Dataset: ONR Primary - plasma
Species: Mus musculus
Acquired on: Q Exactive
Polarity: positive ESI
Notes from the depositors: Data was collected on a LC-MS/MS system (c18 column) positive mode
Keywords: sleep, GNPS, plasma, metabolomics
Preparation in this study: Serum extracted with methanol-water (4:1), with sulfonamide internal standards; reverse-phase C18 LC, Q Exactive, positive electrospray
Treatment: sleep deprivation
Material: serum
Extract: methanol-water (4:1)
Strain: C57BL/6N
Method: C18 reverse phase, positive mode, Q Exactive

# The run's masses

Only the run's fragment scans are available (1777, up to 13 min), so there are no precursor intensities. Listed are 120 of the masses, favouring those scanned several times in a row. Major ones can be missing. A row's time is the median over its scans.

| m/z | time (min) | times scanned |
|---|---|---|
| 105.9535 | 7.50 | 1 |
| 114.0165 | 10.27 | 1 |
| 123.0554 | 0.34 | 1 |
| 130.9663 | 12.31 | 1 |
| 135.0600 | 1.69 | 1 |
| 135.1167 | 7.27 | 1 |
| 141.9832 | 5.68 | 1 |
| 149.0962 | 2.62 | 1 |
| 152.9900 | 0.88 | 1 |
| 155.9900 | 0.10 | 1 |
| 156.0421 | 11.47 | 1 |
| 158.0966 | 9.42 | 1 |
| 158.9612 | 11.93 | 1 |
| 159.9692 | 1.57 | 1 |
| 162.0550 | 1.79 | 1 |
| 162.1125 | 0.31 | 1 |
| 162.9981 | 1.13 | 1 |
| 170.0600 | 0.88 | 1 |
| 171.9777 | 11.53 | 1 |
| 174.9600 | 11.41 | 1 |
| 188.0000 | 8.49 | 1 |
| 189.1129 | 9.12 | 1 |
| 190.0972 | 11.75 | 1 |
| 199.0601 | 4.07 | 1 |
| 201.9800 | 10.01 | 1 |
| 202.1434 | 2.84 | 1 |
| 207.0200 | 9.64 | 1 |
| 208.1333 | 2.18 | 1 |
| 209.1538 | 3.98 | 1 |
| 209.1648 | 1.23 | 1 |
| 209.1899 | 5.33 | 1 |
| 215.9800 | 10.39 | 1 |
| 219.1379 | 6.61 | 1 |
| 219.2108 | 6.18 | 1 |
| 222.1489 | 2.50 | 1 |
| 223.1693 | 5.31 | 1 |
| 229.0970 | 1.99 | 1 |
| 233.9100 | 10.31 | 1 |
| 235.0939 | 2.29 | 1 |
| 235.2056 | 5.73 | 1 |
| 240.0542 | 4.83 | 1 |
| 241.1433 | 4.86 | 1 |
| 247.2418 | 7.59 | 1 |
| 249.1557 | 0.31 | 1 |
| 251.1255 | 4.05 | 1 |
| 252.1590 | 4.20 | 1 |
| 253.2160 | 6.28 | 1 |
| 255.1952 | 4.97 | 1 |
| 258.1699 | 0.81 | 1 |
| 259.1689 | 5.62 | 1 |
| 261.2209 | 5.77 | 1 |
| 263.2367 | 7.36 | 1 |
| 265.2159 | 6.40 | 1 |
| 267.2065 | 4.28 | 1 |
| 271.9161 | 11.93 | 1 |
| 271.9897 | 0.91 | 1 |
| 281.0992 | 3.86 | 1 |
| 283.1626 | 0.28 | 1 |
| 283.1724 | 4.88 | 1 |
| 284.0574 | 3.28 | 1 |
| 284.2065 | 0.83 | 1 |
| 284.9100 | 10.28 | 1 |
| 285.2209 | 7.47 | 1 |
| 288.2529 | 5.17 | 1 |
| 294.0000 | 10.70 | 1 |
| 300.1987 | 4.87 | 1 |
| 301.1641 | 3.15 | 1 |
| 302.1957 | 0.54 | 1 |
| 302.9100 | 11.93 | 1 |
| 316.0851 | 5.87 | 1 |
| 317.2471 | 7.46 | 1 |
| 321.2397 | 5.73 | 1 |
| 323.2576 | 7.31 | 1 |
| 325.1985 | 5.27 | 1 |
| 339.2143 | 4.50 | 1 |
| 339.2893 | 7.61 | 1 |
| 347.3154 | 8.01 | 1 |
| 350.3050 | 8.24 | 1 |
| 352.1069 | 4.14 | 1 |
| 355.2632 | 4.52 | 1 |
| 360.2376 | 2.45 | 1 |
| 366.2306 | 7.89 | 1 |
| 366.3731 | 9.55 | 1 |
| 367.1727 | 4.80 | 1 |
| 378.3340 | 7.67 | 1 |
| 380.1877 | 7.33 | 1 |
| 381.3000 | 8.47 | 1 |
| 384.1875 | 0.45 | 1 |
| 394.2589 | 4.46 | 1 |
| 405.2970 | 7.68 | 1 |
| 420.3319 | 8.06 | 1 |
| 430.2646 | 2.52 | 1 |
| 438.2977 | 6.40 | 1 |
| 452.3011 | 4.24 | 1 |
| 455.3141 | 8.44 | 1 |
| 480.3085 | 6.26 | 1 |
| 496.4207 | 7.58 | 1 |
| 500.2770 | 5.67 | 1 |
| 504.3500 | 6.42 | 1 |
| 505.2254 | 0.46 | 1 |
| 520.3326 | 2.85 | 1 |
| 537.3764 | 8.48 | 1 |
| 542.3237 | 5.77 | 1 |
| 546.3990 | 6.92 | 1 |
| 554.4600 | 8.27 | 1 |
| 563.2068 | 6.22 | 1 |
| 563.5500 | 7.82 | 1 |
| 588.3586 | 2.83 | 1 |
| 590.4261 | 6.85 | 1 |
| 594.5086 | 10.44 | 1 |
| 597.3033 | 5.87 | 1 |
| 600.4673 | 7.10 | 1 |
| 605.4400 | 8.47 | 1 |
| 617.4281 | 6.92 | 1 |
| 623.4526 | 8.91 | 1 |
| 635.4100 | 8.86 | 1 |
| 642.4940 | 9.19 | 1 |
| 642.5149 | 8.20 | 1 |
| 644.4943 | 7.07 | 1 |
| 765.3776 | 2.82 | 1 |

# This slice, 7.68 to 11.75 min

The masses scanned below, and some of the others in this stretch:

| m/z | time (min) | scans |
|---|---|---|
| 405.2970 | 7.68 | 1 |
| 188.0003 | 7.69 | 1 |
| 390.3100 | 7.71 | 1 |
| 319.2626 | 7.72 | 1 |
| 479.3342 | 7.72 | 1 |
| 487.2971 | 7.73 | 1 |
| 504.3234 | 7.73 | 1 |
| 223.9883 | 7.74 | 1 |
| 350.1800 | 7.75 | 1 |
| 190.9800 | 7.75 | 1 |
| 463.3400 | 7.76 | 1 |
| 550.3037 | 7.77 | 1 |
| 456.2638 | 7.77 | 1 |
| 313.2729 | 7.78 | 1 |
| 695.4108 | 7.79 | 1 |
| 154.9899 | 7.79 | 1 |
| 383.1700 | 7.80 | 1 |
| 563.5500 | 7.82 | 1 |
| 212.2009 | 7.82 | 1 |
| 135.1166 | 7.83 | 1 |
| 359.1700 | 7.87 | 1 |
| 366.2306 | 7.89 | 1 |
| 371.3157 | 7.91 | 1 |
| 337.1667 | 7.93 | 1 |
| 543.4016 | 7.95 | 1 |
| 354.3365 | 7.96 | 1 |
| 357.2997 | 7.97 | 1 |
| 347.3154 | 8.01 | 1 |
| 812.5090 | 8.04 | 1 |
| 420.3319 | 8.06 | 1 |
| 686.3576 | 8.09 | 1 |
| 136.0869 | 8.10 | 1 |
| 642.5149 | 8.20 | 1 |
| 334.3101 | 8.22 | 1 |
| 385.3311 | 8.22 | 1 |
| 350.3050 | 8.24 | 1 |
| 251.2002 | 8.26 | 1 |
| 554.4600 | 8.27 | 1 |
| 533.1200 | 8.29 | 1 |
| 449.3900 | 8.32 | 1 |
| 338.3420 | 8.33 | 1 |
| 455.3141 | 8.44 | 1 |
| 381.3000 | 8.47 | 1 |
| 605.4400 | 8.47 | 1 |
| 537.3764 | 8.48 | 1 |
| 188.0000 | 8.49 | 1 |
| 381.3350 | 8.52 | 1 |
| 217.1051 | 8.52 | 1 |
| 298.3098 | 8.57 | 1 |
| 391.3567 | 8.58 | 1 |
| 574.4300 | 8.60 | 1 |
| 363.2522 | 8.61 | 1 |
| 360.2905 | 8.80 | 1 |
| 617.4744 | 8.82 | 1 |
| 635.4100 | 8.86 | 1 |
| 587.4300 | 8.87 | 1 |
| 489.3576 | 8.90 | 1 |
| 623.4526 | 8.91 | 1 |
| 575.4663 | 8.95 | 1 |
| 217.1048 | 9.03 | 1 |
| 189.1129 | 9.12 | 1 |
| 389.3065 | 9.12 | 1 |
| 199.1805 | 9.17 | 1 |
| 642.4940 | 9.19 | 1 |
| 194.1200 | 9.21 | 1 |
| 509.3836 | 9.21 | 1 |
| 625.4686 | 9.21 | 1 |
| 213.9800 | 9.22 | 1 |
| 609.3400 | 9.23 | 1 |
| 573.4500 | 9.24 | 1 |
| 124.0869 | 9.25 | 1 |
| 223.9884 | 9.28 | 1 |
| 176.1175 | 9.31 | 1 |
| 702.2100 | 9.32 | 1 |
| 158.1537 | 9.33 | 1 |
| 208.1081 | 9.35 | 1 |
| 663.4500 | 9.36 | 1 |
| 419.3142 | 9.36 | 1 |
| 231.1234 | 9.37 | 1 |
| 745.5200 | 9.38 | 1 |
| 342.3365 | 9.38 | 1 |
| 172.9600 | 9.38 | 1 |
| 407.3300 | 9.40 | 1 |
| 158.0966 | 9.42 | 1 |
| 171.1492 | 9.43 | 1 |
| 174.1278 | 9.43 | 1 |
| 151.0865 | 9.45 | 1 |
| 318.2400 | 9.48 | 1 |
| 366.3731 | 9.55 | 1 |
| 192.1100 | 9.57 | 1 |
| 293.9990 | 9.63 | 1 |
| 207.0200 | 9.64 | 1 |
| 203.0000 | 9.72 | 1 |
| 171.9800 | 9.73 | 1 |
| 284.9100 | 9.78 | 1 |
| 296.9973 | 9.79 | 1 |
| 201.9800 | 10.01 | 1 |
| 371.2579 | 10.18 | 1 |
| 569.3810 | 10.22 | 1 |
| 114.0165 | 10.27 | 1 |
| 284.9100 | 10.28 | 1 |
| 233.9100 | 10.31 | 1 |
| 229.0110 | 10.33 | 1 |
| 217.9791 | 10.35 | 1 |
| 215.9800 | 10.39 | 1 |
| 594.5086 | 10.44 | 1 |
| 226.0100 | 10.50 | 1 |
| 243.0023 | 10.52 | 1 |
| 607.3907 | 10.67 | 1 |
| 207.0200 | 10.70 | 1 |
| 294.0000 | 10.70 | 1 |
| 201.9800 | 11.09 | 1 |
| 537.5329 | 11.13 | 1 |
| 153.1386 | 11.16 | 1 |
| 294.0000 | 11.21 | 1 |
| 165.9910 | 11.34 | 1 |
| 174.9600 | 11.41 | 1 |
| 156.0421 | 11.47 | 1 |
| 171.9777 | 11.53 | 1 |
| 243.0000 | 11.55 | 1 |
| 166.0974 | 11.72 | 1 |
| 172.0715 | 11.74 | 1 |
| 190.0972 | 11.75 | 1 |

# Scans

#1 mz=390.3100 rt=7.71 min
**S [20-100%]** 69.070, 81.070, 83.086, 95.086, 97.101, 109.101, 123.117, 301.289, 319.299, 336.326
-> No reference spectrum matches. No formula scored well. Fragments with one fitting formula: 123.117 C9H15+, 109.101 C8H13+, 97.101 C7H13+, 95.086 C7H11+, 83.086 C6H11+, 81.070 C6H9+, 69.070 C5H9+.

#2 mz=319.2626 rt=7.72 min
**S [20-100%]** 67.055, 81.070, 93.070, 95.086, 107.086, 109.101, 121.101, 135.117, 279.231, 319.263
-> A weak lead: FA 20:3;O methyl ester, C21H36O3, [M+H-H2O]+. Estimated probability 0.71.
Peak assignments: 319.263 = C21H35O2+ precursor | 279.231 = C18H31O2+ (loss of C3H4) | 135.117 = C10H15+ (loss of C11H20O2) | 121.101 = C9H13+ (loss of C12H22O2) | 109.101 = C8H13+ | 107.086 = C8H11+ | 95.086 = C7H11+ | 93.070 = C7H9+ | 81.070 = C6H9+ | 67.055 = C5H7+

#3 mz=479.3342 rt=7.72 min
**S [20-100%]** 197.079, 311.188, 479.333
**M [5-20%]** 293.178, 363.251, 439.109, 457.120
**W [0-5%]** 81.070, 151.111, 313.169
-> Ion formula probably C26H48NaO6+.

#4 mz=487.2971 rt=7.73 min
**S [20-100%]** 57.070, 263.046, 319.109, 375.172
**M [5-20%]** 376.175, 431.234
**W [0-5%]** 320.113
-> [M+H]+ of C29H43O4P; best candidate, uncertain: CC(C)(C)c1cc2c(c(C(C)(C)C)c1)OP(=O)(O)Oc1c(cc(C(C)(C)C)cc1C(C)(C)C)C2. Estimated probability 0.53.
Peak assignments: 431.234 = C25H36O4P+ (loss of C4H8) | 375.172 = C21H28O4P+ (loss of C8H16) | 319.109 = C17H20O4P+ (loss of C12H24) | 263.046 = C13H12O4P+ | 57.070 = C4H9+
Possible structures for C29H43O4P [M+H]+ (probability): CC(C)(C)c1cc2c(c(C(C)(C)C)c1)OP(=O)(O)Oc1c(cc(C(C)(C)C)cc1C(C)(C)C)C2: 53% | CC(C)(C)c1ccc2c(C(C)(C)C)c1Cc1c(C(C)(C)C)ccc(c1C(C)(C)C)OP(=O)(O)O2: 4% | COP1(=O)Oc2c(cc(C(C)(C)C)cc2C(C)(C)C)-c2cc(C(C)(C)C)cc(C(C)(C)C)c2O1: 4% | CC(C)(C)c1cc2c(c(C(C)(C)C)c1)Cc1c(cc(C(C)(C)C)cc1C(C)(C)C)OP(=O)(O)O2: 4% | none of these: 35%

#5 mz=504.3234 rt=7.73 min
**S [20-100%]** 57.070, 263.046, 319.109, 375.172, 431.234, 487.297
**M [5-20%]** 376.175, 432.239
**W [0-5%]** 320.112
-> Comes out with scan 4, and the two masses fit one molecule, C29H43O4P, as [M+H]+ there and [M+NH4]+ here. [M+NH4]+ of C29H43O4P; best candidate, uncertain: CC(C)(C)c1cc2c(c(C(C)(C)C)c1)OP(=O)(O)Oc1c(cc(C(C)(C)C)cc1C(C)(C)C)C2. Estimated probability 0.62.
Peak assignments: 487.297 = C29H44O4P+ (loss of NH3) | 431.234 = C25H36O4P+ (loss of C4H11N) | 375.172 = C21H28O4P+ (loss of C8H19N) | 319.109 = C17H20O4P+ (loss of C12H27N) | 263.046 = C13H12O4P+ | 57.070 = C4H9+
Possible structures for C29H43O4P [M+NH4]+ (probability): CC(C)(C)c1cc2c(c(C(C)(C)C)c1)OP(=O)(O)Oc1c(cc(C(C)(C)C)cc1C(C)(C)C)C2: 62% | none of these: 38%

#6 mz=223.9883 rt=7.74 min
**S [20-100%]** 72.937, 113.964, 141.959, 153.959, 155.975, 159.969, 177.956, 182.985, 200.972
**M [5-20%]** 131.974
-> Reads as inorganic or metal-containing ion. Estimated probability 0.80.

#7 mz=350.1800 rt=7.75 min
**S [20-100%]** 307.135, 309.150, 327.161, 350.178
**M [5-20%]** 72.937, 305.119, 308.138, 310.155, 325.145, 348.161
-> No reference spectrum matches. No formula scored well.

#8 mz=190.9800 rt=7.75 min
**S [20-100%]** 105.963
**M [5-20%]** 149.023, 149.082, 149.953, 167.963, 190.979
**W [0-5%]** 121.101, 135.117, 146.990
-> Reads as inorganic or metal-containing ion. Estimated probability 0.80.

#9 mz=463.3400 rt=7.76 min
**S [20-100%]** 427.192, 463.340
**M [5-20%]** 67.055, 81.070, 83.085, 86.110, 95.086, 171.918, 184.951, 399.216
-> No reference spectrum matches. No formula scored well. Fragments with one fitting formula: 95.086 C7H11+, 83.085 C6H11+, 81.070 C6H9+, 67.055 C5H7+.

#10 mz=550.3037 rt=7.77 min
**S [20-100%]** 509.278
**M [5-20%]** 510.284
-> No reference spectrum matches. Formula candidates: C26H48NO9S+, score 0.15.

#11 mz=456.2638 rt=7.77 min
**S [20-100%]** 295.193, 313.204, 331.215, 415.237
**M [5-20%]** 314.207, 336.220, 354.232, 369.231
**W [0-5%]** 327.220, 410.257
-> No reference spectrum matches. No formula scored well.

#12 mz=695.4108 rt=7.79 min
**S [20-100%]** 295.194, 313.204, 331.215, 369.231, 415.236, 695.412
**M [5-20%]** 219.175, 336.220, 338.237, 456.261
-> Ion formula probably C39H60NaO9+. This ion alone may not settle the call. Some main peaks are unassigned, so the spectrum may be mixed.

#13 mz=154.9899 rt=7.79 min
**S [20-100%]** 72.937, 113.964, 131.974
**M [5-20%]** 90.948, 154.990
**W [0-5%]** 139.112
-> Reads as inorganic or metal-containing ion. Estimated probability 0.80.

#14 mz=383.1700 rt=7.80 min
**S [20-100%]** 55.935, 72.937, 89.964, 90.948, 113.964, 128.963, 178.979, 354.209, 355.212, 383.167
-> Probably not a sample metabolite as such: iron adduct ion, FeC13H33N3O6+. This scan alone may not settle the call. Estimated probability 0.81.

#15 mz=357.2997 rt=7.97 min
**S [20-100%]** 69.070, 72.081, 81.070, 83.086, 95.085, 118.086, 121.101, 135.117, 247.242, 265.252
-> Composition C21H41O4+; not identified further. Estimated probability 1.00. Likely class: Glycerolipids.
Peak assignments: 265.252 = C18H33O+ (loss of C3H8O3) | 247.242 = C18H31+ | 135.117 = C10H15+ | 121.101 = C9H13+ | 95.085 = C7H11+ | 83.086 = C6H11+ | 81.070 = C6H9+ | 69.070 = C5H9+

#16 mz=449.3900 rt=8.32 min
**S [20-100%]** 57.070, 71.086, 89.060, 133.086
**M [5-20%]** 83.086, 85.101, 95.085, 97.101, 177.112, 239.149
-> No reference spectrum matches. No formula scored well. Fragments with one fitting formula: 133.086 C6H13O3+, 97.101 C7H13+, 95.085 C7H11+, 89.060 C4H9O2+, 85.101 C6H13+, 83.086 C6H11+, 71.086 C5H11+, 57.070 C4H9+. Commonly read as 133.086 (polyethylene glycol unit), 89.060 (polyethylene glycol unit), though other structures fit.

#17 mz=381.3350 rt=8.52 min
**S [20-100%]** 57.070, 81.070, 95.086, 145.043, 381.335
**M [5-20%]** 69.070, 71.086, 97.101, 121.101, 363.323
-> Composition C24H45O3+; not identified further. This scan alone may not settle the call. Estimated probability 0.93.
Peak assignments: 381.335 = C24H45O3+ precursor | 121.101 = C9H13+ | 97.101 = C7H13+ | 95.086 = C7H11+ | 81.070 = C6H9+ | 71.086 = C5H11+ | 69.070 = C5H9+ | 57.070 = C4H9+

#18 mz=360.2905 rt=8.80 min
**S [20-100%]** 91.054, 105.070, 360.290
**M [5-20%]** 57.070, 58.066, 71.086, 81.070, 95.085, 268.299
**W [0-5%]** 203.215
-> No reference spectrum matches. Formula candidates: C23H38NO2+, score 0.70. Top candidate: [M+H]+ of C23H37NO2. If C23H38NO2+: assigned product ions: 105.070 C8H9+, 95.085 C7H11+, 91.054 C7H7+, 81.070 C6H9+, 71.086 C5H11+, 58.066 C3H8N+, 57.070 C4H9+.

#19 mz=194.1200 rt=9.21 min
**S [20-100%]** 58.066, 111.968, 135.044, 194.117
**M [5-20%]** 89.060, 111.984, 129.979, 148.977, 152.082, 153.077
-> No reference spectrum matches. No formula scored well. Fragments with one fitting formula: 89.060 C4H9O2+, 58.066 C3H8N+. Commonly read as 89.060 (polyethylene glycol unit), though other structures fit.

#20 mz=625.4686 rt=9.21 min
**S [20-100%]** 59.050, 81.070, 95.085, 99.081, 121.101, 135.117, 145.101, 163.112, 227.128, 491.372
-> Ion C36H65O8+, likely [M+H]+ of C36H64O8; structure open. This ion alone may not settle the call. Estimated probability 0.85.
Peak assignments: 491.372 = C30H51O5+ (loss of C6H14O3) | 227.128 = C12H19O4+ | 163.112 = C11H15O+ | 145.101 = C11H13+ | 135.117 = C10H15+ | 121.101 = C9H13+ | 99.081 = C6H11O+ | 95.085 = C7H11+ | 81.070 = C6H9+ | 59.050 = C3H7O+

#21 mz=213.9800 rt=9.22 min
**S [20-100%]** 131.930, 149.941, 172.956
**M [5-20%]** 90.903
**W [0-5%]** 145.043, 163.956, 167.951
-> Reads as inorganic or metal-containing ion. Estimated probability 0.80.

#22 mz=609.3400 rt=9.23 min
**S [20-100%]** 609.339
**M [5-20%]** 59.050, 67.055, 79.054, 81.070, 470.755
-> Ion formula probably C36H49O8+. This scan alone may not settle the call. Estimated probability 0.56.
Peak assignments: 609.339 = C36H49O8+ precursor | 81.070 = C6H9+ | 79.054 = C6H7+ | 67.055 = C5H7+ | 59.050 = C3H7O+
Possible structures for C36H48O8 [M+H]+ (probability): COCCOCCOCCOc1ccc(C2(COCCOCCOCCO)c3cc(C)ccc3-c3ccc(C)cc32)cc1C: 8% | COCCOCCOCCOc1ccc(C2c3cc(C)ccc3-c3c(OCCOCCOCCOC)cc(C)cc32)cc1C: 3% | none of these: 89%

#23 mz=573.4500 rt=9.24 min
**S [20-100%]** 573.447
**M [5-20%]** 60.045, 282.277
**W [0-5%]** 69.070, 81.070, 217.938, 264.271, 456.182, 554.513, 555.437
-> Ion formula probably C34H62NaO5+. This scan alone may not settle the call.

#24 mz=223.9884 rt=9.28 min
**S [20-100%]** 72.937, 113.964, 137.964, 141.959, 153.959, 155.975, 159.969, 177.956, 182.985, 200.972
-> Reads as inorganic or metal-containing ion. Estimated probability 0.80.

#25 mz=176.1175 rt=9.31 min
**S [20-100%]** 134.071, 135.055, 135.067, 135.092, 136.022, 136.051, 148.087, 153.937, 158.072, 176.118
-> Ion formula probably C10H14N3+.

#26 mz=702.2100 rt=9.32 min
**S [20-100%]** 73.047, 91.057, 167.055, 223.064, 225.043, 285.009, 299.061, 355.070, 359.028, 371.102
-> Reads as siloxane background ion. Estimated probability 0.95.

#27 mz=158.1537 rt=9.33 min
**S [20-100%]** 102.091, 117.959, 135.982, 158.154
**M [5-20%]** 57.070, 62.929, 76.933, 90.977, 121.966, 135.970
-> Ion C9H20NO+, likely [M+H]+ of C9H19NO; structure open.

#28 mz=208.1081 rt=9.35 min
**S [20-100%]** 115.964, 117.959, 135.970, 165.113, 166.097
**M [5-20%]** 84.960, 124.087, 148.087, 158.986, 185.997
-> Composition C10H14N3O2+; not identified further. This ion alone may not settle the call. Some main peaks are unassigned, so the spectrum may be mixed.

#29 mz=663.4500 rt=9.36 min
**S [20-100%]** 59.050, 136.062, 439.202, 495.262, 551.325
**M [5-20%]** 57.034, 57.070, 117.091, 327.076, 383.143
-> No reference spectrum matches. No formula scored well. Fragments with one fitting formula: 136.062 C5H6N5+, 117.091 C6H13O2+, 59.050 C3H7O+, 57.070 C4H9+, 57.034 C3H5O+. Commonly read as 136.062 (protonated adenine), though other structures fit.

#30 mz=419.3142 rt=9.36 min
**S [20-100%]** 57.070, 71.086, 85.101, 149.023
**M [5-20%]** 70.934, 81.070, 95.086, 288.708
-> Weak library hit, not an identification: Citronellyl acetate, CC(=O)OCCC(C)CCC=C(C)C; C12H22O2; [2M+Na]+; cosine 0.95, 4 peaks. Formula candidates: C26H43O4+, score 0.65. If C26H43O4+: fragments: 149.023 C8H5O3+, 95.086 C7H11+, 85.101 C6H13+, 81.070 C6H9+, 71.086 C5H11+, 57.070 C4H9+.

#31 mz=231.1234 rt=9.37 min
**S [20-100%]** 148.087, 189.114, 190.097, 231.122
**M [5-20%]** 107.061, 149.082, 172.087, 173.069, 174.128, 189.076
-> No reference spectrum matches. Formula candidates: C12H15N4O+, score 0.68. Top candidate: [M+H]+ of C12H14N4O. If C12H15N4O+: fragment formulas: 190.097 C10H12N3O+, 189.114 C10H13N4+, 189.076 C9H9N4O+, 172.087 C10H10N3+, 149.082 C7H9N4+, 148.087 C8H10N3+, 107.061 C6H7N2+. Mass differences fit C2H2O to 189.114, C3H6 to 189.076.

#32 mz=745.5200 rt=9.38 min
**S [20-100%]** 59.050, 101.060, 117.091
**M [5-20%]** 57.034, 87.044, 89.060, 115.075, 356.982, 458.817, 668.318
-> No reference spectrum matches. No formula scored well. Fragments with one fitting formula: 117.091 C6H13O2+, 115.075 C6H11O2+, 101.060 C5H9O2+, 89.060 C4H9O2+, 87.044 C4H7O2+, 59.050 C3H7O+, 57.034 C3H5O+.

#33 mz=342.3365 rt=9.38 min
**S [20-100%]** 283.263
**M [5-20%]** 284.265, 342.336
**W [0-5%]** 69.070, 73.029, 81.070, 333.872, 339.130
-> Composition C21H44NO2+; not identified further. This scan alone may not settle the call. Estimated probability 0.96.
Peak assignments: 342.336 = C21H44NO2+ precursor | 283.263 = C18H35O2+ (loss of C3H9N)

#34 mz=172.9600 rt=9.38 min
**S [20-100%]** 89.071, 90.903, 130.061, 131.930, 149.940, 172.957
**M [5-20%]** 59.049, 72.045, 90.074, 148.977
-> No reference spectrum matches. No formula scored well.

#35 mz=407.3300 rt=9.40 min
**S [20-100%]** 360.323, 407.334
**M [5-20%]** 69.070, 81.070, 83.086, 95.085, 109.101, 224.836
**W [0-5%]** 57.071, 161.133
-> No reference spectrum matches. No formula scored well. Fragments with one fitting formula: 109.101 C8H13+, 95.085 C7H11+, 83.086 C6H11+, 81.070 C6H9+, 69.070 C5H9+.

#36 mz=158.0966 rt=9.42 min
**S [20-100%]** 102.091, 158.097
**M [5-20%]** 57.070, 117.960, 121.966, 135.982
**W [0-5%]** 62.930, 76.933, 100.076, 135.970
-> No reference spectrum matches. No formula scored well.

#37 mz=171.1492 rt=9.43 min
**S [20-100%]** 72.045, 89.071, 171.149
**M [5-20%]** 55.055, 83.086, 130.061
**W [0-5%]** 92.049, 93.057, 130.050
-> Ion C9H19N2O+, likely [M+H]+ of C9H18N2O; structure open. Estimated probability 0.89.
Peak assignments: 171.149 = C9H19N2O+ precursor | 92.049 = C6H6N+ | 89.071 = C3H9N2O+ (loss of C6H10) | 83.086 = C6H11+ (loss of C3H8N2O) | 72.045 = C3H6NO+ (loss of C6H13N) | 55.055 = C4H7+ (loss of C5H12N2O)
Possible structures for C9H18N2O [M+H]+ (probability): 3-Cyclohexyl-1,1-dimethylurea, CN(C)C(=O)NC1CCCCC1: 28% | none of these: 72%

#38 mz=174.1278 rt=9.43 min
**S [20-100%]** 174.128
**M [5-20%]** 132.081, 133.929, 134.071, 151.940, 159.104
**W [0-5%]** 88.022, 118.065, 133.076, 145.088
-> [M+H]+ of C12H15N; best candidate, uncertain: 2,2,4-Trimethyl-1,2-dihydroquinoline, CC1=CC(C)(C)Nc2ccccc21.

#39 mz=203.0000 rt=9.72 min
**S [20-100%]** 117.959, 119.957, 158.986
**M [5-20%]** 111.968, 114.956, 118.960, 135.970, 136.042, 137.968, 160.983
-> Reads as inorganic or metal-containing ion. Estimated probability 0.80.

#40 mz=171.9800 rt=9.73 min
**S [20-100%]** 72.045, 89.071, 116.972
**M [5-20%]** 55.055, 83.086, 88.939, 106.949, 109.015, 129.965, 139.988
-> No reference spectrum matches. No formula scored well.

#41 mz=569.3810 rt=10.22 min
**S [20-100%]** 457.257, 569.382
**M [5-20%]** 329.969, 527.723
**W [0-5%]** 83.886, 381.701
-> Ion formula probably C33H54NaO6+. Estimated probability 0.64.
Peak assignments: 569.382 = C33H54NaO6+ precursor | 457.257 = C25H38NaO6+ (loss of C8H16)
Possible structures for C33H54O6 [M+Na]+ (probability): Tris(2-ethylhexyl)trimellitate, CCCCC(CC)COC(=O)c1ccc(C(=O)OCC(CC)CCCC)c(C(=O)OCC(CC)CCCC)c1: 40% | trioctan-2-yl benzene-1,2,4-tricarboxylate, CCCCCCC(C)OC(=O)c1ccc(C(=O)OC(C)CCCCCC)c(C(=O)OC(C)CCCCCC)c1: 6% | trioctyl benzene-1,2,4-tricarboxylate, CCCCCCCCOC(=O)c1ccc(C(=O)OCCCCCCCC)c(C(=O)OCCCCCCCC)c1: 6% | tris(6-methylheptyl) benzene-1,2,4-tricarboxylate, CC(C)CCCCCOC(=O)c1ccc(C(=O)OCCCCCC(C)C)c(C(=O)OCCCCCC(C)C)c1: 3% | none of these: 45%

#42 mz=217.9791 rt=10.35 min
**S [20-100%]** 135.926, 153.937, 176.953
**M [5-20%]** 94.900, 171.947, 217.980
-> Reads as inorganic or metal-containing ion. Estimated probability 0.80.

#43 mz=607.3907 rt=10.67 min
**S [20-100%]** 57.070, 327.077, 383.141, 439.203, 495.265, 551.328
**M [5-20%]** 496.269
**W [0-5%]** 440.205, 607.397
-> Ion C38H56O4P+, likely [M+H]+ of C38H55O4P; structure open. Estimated probability 0.97.
Peak assignments: 607.397 = C38H56O4P+ precursor | 551.328 = C34H48O4P+ (loss of C4H8) | 495.265 = C30H40O4P+ (loss of C8H16) | 439.203 = C26H32O4P+ (loss of C12H24) | 383.141 = C22H24O4P+ | 327.077 = C18H16O4P+ | 57.070 = C4H9+
Possible structures for C38H55O4P [M+H]+ (probability): CC(C)(C)c1ccc(OP(=O)(Oc2ccc(C(C)(C)C)cc2C(C)(C)C)Oc2ccc(C(C)(C)C)cc2C(C)(C)C)cc1 (in silico): 15% | (2-tert-butylphenyl) bis(2,4-ditert-butylphenyl) phosphate, CC(C)(C)c1ccc(OP(=O)(Oc2ccccc2C(C)(C)C)Oc2ccc(C(C)(C)C)cc2C(C)(C)C)c(C(C)(C)C)c1: 14% | none of these: 71%

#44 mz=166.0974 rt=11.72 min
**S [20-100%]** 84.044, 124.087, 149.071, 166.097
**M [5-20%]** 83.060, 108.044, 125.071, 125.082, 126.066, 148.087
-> Composition C8H12N3O+; not identified further. Estimated probability 1.00.
Peak assignments: 166.097 = C8H12N3O+ precursor | 149.071 = C8H9N2O+ (loss of NH3) | 148.087 = C8H10N3+ (loss of H2O) | 126.066 = C5H8N3O+ (loss of C3H4) | 125.071 = C6H9N2O+ (loss of C2H3N) | 124.087 = C6H10N3+ (loss of C2H2O) | 108.044 = C6H6NO+ (loss of C2H6N2) | 84.044 = C4H6NO+ (loss of C4H6N2) | 83.060 = C4H7N2+ (loss of C4H5NO)

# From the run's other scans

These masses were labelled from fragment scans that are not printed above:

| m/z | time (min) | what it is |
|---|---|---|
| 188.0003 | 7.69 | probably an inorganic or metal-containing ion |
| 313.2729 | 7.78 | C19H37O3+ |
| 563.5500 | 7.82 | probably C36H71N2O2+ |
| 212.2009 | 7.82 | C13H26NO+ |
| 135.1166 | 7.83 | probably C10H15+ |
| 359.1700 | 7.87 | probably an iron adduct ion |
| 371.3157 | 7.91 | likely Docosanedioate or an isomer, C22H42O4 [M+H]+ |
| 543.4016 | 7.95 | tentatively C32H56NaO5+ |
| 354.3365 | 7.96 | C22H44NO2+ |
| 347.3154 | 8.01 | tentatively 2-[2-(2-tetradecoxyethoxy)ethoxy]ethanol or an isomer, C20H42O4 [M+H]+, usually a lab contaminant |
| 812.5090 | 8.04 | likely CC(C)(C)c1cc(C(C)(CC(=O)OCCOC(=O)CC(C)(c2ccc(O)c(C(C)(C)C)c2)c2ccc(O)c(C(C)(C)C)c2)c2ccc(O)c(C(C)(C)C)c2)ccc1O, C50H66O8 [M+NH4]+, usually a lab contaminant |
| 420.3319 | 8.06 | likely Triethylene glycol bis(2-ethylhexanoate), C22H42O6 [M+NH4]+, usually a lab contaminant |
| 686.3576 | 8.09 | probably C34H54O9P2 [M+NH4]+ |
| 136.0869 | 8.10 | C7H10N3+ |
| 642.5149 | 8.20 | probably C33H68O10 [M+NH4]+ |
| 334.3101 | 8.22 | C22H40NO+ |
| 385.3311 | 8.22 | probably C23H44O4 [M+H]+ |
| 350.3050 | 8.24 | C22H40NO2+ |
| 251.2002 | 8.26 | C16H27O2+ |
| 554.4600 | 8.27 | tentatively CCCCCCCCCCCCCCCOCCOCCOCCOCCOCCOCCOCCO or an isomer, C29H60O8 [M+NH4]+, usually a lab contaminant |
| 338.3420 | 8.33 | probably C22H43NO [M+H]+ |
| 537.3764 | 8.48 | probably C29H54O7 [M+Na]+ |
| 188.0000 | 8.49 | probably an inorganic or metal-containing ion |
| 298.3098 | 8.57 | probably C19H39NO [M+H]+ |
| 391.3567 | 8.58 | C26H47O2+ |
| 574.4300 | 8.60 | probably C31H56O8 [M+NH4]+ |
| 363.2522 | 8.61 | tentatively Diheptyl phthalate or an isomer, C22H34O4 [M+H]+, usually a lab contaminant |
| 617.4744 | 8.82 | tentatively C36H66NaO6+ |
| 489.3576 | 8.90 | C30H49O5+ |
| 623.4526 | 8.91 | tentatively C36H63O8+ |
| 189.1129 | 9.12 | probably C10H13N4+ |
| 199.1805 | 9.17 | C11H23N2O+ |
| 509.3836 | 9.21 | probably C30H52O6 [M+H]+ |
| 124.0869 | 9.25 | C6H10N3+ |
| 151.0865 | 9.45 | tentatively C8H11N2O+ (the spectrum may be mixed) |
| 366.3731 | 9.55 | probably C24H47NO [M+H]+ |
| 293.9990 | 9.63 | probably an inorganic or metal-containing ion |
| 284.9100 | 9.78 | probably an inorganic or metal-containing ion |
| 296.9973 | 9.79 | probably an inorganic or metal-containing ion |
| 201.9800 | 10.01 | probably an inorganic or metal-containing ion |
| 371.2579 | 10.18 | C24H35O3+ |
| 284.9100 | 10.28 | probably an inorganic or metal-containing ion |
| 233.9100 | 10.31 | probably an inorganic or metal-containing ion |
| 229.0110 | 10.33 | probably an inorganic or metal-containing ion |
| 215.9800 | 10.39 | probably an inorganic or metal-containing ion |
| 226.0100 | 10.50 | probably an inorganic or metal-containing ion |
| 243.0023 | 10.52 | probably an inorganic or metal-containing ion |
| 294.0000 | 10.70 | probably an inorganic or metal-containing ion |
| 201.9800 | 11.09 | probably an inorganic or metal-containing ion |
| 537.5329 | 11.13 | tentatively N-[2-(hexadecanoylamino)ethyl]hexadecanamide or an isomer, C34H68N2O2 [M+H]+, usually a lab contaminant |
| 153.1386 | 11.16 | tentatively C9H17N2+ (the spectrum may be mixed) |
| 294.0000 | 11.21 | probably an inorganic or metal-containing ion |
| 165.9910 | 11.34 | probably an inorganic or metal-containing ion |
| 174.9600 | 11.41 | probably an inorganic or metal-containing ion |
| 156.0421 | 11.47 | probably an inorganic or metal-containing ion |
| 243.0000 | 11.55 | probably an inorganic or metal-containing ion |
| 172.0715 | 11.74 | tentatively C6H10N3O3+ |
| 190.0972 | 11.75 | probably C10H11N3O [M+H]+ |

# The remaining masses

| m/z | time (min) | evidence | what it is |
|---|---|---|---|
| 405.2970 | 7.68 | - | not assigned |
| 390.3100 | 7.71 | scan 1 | not assigned |
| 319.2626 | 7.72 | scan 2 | tentatively FA 20:3;O methyl ester, C21H36O3 [M+H-H2O]+ |
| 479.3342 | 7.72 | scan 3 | tentatively C26H48NaO6+ |
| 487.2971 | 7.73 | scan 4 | tentatively CC(C)(C)c1cc2c(c(C(C)(C)C)c1)OP(=O)(O)Oc1c(cc(C(C)(C)C)cc1C(C)(C)C)C2, C29H43O4P [M+H]+, usually a lab contaminant |
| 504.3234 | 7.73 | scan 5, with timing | probably [M+NH4]+ of the molecule that gives 487.2971 (C29H43O4P), usually a lab contaminant |
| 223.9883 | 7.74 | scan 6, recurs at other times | probably an inorganic or metal-containing ion (perhaps background, or a peak's tail) |
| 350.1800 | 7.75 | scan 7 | not assigned |
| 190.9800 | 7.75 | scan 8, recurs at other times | probably an inorganic or metal-containing ion (perhaps background, or a peak's tail) |
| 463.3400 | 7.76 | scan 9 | not assigned |
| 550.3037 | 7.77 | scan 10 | not assigned |
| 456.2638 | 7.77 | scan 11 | not assigned |
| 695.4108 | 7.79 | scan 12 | tentatively C39H60NaO9+ (the spectrum may be mixed) |
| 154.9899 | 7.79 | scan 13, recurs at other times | probably an inorganic or metal-containing ion (perhaps background, or a peak's tail) |
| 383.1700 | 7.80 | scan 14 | probably an iron adduct ion |
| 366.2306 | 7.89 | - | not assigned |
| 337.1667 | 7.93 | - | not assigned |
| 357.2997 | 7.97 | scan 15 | C21H41O4+ |
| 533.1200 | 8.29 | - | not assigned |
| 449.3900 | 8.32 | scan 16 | not assigned |
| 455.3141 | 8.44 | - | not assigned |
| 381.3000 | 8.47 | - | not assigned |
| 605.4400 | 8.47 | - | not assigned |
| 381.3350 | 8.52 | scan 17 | probably C24H45O3+ |
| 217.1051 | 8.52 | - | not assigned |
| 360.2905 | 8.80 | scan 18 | not assigned |
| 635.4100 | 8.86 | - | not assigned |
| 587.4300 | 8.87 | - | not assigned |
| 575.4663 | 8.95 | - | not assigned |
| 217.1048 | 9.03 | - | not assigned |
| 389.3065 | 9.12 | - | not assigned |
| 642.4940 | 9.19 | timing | probably [M+NH4]+ of the molecule that gives 625.4686 (C36H64O8) |
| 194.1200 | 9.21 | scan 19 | not assigned |
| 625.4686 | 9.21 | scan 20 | probably C36H64O8 [M+H]+ |
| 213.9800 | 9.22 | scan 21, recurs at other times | probably an inorganic or metal-containing ion (perhaps background, or a peak's tail) |
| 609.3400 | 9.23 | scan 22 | tentatively C36H49O8+ |
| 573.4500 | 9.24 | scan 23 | tentatively C34H62NaO5+ |
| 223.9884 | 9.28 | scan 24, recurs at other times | probably an inorganic or metal-containing ion (perhaps background, or a peak's tail) |
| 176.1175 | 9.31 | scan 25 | tentatively C10H14N3+ |
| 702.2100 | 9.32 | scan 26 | probably a siloxane background ion |
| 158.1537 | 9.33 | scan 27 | probably C9H19NO [M+H]+ |
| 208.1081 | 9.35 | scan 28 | probably C10H14N3O2+ (the spectrum may be mixed) |
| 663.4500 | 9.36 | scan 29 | not assigned |
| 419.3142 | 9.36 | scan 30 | not assigned |
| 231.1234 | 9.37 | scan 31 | not assigned |
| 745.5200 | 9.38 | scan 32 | not assigned |
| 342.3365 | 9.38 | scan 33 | probably C21H44NO2+ |
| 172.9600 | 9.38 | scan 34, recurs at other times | not assigned (perhaps background, or a peak's tail) |
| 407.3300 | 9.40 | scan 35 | not assigned |
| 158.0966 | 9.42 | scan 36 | not assigned |
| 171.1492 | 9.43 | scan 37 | probably C9H18N2O [M+H]+ |
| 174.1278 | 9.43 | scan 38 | tentatively 2,2,4-Trimethyl-1,2-dihydroquinoline, C12H15N [M+H]+, usually a lab contaminant |
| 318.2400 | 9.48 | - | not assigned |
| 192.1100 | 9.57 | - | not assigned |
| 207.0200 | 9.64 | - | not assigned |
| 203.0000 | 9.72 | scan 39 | probably an inorganic or metal-containing ion |
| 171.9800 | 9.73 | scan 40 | not assigned |
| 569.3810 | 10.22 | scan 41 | tentatively C33H54NaO6+ |
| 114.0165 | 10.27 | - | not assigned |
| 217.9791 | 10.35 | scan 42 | probably an inorganic or metal-containing ion |
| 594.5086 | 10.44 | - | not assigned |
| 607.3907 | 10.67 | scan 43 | probably C38H55O4P [M+H]+ |
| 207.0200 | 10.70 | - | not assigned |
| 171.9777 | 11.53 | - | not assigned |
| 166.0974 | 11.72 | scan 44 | C8H12N3O+ |

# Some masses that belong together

- At 7.73 min, 2 masses probably come from one molecule, tentatively CC(C)(C)c1cc2c(c(C(C)(C)C)c1)OP(=O)(O)Oc1c(cc(C(C)(C)C)cc1C(C)(C)C)C2 (C29H43O4P), usually a lab contaminant: 487.2971 [M+H]+ and 504.3234 [M+NH4]+.
- At 9.21 min, 2 masses probably come from one molecule, C36H64O8: 625.4686 [M+H]+ and 642.4940 [M+NH4]+.